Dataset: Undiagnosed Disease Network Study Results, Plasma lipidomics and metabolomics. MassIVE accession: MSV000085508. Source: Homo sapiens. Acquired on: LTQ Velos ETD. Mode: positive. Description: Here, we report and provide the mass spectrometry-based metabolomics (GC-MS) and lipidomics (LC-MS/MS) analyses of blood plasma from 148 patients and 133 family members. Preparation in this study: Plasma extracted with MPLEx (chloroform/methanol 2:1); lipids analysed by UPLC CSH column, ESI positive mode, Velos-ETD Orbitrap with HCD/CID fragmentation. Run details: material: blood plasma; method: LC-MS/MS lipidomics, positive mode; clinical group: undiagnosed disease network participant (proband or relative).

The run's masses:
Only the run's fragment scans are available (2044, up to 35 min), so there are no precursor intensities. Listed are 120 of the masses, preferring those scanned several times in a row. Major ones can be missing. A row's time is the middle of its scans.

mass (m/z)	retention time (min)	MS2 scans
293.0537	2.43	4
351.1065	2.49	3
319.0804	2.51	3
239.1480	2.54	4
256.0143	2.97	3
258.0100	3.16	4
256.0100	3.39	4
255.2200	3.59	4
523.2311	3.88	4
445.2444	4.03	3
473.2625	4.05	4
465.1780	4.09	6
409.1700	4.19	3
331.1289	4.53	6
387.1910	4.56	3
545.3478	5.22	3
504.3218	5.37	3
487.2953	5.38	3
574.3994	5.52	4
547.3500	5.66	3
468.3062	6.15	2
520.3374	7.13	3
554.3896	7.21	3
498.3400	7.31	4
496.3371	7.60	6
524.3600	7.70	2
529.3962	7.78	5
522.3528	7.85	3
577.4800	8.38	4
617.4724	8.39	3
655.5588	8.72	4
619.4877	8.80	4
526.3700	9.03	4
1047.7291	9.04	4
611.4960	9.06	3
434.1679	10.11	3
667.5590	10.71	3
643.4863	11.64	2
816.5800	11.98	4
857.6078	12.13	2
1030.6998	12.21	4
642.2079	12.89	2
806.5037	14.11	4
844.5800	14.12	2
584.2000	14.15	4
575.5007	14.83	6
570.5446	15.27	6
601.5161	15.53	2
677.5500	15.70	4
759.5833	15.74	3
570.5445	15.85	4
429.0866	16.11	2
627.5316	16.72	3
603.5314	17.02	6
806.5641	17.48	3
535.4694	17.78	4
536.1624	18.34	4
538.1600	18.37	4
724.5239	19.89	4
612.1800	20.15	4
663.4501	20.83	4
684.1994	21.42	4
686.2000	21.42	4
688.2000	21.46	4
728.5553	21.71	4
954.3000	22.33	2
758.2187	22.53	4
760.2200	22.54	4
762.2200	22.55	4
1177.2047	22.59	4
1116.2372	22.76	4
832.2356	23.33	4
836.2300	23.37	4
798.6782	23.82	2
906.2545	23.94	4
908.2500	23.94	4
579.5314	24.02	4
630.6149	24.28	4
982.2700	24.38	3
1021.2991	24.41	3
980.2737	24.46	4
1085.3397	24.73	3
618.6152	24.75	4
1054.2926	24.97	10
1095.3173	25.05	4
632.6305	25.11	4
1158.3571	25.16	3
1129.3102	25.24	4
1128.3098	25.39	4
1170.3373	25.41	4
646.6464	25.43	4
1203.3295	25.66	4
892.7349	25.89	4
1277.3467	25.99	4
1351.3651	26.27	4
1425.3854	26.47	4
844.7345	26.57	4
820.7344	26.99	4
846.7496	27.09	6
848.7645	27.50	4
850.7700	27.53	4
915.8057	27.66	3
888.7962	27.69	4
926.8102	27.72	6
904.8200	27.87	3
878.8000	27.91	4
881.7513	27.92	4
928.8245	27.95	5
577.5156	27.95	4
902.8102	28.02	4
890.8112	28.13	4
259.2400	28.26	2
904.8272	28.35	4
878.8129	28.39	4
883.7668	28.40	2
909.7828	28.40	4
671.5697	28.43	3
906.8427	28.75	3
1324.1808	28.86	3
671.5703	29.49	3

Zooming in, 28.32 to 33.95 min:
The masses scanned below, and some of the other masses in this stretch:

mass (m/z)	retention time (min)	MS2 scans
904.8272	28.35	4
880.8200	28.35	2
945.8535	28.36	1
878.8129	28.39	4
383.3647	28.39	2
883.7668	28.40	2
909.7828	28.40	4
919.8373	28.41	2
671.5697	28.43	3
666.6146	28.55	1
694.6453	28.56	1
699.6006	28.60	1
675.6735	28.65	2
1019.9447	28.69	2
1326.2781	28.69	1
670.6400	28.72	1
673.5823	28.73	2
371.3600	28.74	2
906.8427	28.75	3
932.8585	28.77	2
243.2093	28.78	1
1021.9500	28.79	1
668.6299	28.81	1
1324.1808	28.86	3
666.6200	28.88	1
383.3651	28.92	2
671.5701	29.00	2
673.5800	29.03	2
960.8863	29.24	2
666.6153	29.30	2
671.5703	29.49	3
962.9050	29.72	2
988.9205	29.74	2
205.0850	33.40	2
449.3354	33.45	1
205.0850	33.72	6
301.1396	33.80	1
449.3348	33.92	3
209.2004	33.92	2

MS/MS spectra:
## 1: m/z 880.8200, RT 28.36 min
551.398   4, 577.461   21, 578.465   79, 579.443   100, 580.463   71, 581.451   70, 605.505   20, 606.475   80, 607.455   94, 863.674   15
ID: Best ion formula, uncertain: C55H108NO6+. What was isolated is the M+2 isotope of that ion.

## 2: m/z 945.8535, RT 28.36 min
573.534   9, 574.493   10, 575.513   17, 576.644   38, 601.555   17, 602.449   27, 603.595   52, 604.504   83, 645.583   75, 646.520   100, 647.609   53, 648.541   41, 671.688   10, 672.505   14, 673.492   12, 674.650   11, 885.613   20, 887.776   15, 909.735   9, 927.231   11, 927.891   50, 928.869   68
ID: Best ion formula, uncertain: C59H113N2O6+. This ion alone may not settle the call.

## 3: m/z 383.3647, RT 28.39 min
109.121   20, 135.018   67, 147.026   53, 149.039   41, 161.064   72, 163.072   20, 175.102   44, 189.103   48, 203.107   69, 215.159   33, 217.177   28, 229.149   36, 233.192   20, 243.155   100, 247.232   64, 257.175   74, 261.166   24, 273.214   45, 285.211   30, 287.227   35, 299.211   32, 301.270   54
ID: The ion is C28H47+. A better scan would help confirm this. Much of the strong signal is not assigned to this ion.

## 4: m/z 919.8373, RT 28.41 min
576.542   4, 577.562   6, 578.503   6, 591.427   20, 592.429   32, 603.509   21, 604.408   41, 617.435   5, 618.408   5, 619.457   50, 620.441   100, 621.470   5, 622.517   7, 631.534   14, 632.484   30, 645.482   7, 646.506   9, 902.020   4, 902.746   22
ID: Best ion formula, uncertain: C57H111N2O6+. This ion alone may not settle the call. Much of the strong signal is not assigned to this ion.

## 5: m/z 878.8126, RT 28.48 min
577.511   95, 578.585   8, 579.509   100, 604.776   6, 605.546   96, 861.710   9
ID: The ion is C55H108NO6+. A better scan would help confirm this.

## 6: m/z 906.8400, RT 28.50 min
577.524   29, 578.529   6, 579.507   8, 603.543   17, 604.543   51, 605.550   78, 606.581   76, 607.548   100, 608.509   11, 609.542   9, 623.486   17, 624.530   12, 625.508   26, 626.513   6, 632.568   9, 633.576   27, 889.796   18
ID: Best ion formula, uncertain: C57H112NO6+.

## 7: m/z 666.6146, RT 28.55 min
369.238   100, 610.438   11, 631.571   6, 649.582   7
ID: Best ion formula, uncertain: C45H80NO2+. A better scan would help confirm this. Much of the strong signal is not assigned to this ion.

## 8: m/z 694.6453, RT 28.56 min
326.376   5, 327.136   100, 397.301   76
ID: Best ion formula, uncertain: C47H84NO2+.

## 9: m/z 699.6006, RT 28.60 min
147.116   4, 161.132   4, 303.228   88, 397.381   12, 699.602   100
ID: [M+Na]+ of C47H80O2; probably SE 29:1/18:2, CCCCCC=CCC=CCCCCCCCC(=O)OC1CCC2(C)C(=CCC3C2CCC2(C)C(C(C)CCC(CC)C(C)C)CCC32)C1 or a near isomer. Likely class: Steroids and steroid derivatives.
Fragment ions:
699.602 C47H80NaO2+ (precursor)
397.381 C29H49+
303.228 C18H32NaO2+
161.132 C12H17+
147.116 C11H15+

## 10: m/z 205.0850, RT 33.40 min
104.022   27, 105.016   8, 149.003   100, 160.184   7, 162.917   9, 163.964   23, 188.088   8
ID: Best ion formula, uncertain: C12H13O3+. A better scan would help confirm this. Much of the strong signal is not assigned to this ion.

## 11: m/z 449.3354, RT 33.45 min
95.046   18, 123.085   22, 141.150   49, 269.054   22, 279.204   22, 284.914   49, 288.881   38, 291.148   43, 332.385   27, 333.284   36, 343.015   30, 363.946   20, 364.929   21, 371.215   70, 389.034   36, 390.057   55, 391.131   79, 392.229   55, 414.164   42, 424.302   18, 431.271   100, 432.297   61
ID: Best ion formula, uncertain: C26H45N2O4+. A better scan would help confirm this. Much of the strong signal is not assigned to this ion.

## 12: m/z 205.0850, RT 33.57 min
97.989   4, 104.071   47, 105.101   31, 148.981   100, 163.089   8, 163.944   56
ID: Best ion formula, uncertain: C12H13O3+. A better scan would help confirm this. Much of the strong signal is not assigned to this ion.

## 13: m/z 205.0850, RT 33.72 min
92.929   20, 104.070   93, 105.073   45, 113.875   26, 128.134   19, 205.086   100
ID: Best ion formula, uncertain: C12H13O3+. A better scan would help confirm this.

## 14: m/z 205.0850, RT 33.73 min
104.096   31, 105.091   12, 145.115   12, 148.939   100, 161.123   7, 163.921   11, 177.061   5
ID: Best ion formula, uncertain: C12H13O3+. A better scan would help confirm this. Much of the strong signal is not assigned to this ion.

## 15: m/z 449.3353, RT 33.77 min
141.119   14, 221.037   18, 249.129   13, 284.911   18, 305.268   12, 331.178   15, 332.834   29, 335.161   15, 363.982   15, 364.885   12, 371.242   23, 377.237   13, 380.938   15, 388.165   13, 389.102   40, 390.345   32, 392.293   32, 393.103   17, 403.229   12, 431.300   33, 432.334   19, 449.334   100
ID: Best ion formula, uncertain: C26H45N2O4+. A better scan would help confirm this. Much of the strong signal is not assigned to this ion.

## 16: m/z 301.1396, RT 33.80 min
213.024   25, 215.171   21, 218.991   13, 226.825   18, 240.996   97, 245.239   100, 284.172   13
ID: Best ion formula, uncertain: C16H22NaO4+.

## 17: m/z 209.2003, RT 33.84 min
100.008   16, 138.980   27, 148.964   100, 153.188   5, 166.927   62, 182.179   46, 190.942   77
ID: Likely siloxane background ion. A better scan would help confirm this.

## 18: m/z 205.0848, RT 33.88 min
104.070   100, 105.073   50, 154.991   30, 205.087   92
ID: Best ion formula, uncertain: C12H13O3+. A better scan would help confirm this.

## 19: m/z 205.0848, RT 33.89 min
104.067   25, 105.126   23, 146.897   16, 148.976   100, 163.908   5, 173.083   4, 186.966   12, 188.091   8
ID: Best ion formula, uncertain: C12H13O3+. A better scan would help confirm this. Much of the strong signal is not assigned to this ion.

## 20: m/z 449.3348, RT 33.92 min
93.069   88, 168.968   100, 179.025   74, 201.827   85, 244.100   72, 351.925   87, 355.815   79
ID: Best ion formula, uncertain: C26H45N2O4+. A better scan would help confirm this.

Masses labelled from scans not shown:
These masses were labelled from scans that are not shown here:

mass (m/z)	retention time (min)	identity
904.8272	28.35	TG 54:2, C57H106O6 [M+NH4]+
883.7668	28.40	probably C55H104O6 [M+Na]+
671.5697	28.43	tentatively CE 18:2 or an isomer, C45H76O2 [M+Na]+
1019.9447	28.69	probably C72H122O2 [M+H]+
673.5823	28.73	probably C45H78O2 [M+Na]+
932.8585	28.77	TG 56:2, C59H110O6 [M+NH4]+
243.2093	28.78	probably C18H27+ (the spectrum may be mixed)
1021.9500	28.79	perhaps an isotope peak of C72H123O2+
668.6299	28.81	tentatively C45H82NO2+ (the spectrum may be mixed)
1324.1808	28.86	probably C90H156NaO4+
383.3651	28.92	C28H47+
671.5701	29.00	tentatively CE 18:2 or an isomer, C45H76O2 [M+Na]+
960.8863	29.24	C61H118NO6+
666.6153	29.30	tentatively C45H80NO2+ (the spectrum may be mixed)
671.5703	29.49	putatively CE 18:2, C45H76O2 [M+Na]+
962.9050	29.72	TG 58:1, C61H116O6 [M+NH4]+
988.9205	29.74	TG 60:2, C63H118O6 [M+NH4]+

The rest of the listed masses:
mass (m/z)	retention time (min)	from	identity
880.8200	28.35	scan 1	perhaps an isotope peak of C55H108NO6+
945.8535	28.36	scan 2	tentatively C59H113N2O6+
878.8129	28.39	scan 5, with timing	probably [M+NH4]+ of the molecule that gives 883.7668 (C55H104O6)
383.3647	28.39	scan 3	probably C28H47+ (the spectrum may be mixed)
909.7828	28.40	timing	probably [M+Na]+ of the molecule that gives 904.8272 (TG 54:2)
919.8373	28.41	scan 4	tentatively C57H111N2O6+ (the spectrum may be mixed)
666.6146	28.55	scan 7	tentatively C45H80NO2+ (the spectrum may be mixed)
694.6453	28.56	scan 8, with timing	probably [M+NH4]+ of the molecule that gives 699.6006 (likely SE 29:1/18:2 or an isomer)
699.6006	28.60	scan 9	likely SE 29:1/18:2 or an isomer, C47H80O2 [M+Na]+
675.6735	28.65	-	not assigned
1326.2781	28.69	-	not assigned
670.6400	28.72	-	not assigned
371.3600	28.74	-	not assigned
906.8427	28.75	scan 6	tentatively C57H112NO6+
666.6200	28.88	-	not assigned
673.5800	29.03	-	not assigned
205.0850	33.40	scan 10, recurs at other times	tentatively C12H13O3+ (the spectrum may be mixed) (perhaps background, or a peak's tail)
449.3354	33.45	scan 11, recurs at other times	tentatively C26H45N2O4+ (the spectrum may be mixed) (perhaps background, or a peak's tail)
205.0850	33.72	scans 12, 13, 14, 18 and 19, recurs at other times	tentatively C12H13O3+ (the spectrum may be mixed) (perhaps background, or a peak's tail)
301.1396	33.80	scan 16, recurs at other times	tentatively C16H22NaO4+ (perhaps background, or a peak's tail)
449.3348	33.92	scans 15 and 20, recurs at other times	tentatively C26H45N2O4+ (the spectrum may be mixed) (perhaps background, or a peak's tail)
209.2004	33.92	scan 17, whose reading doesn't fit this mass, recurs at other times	not assigned (perhaps background, or a peak's tail)

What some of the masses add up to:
- At 28.35 min, 2 masses probably come from one molecule, TG 54:2 (C57H106O6): 904.8272 [M+NH4]+ and 909.7828 [M+Na]+.
- At 28.40 min, 2 masses probably come from one molecule, C55H104O6: 883.7668 [M+Na]+ and 878.8129 [M+NH4]+.
- At 28.60 min, 2 masses probably come from one molecule, likely SE 29:1/18:2 or an isomer (C47H80O2): 699.6006 [M+Na]+ and 694.6453 [M+NH4]+.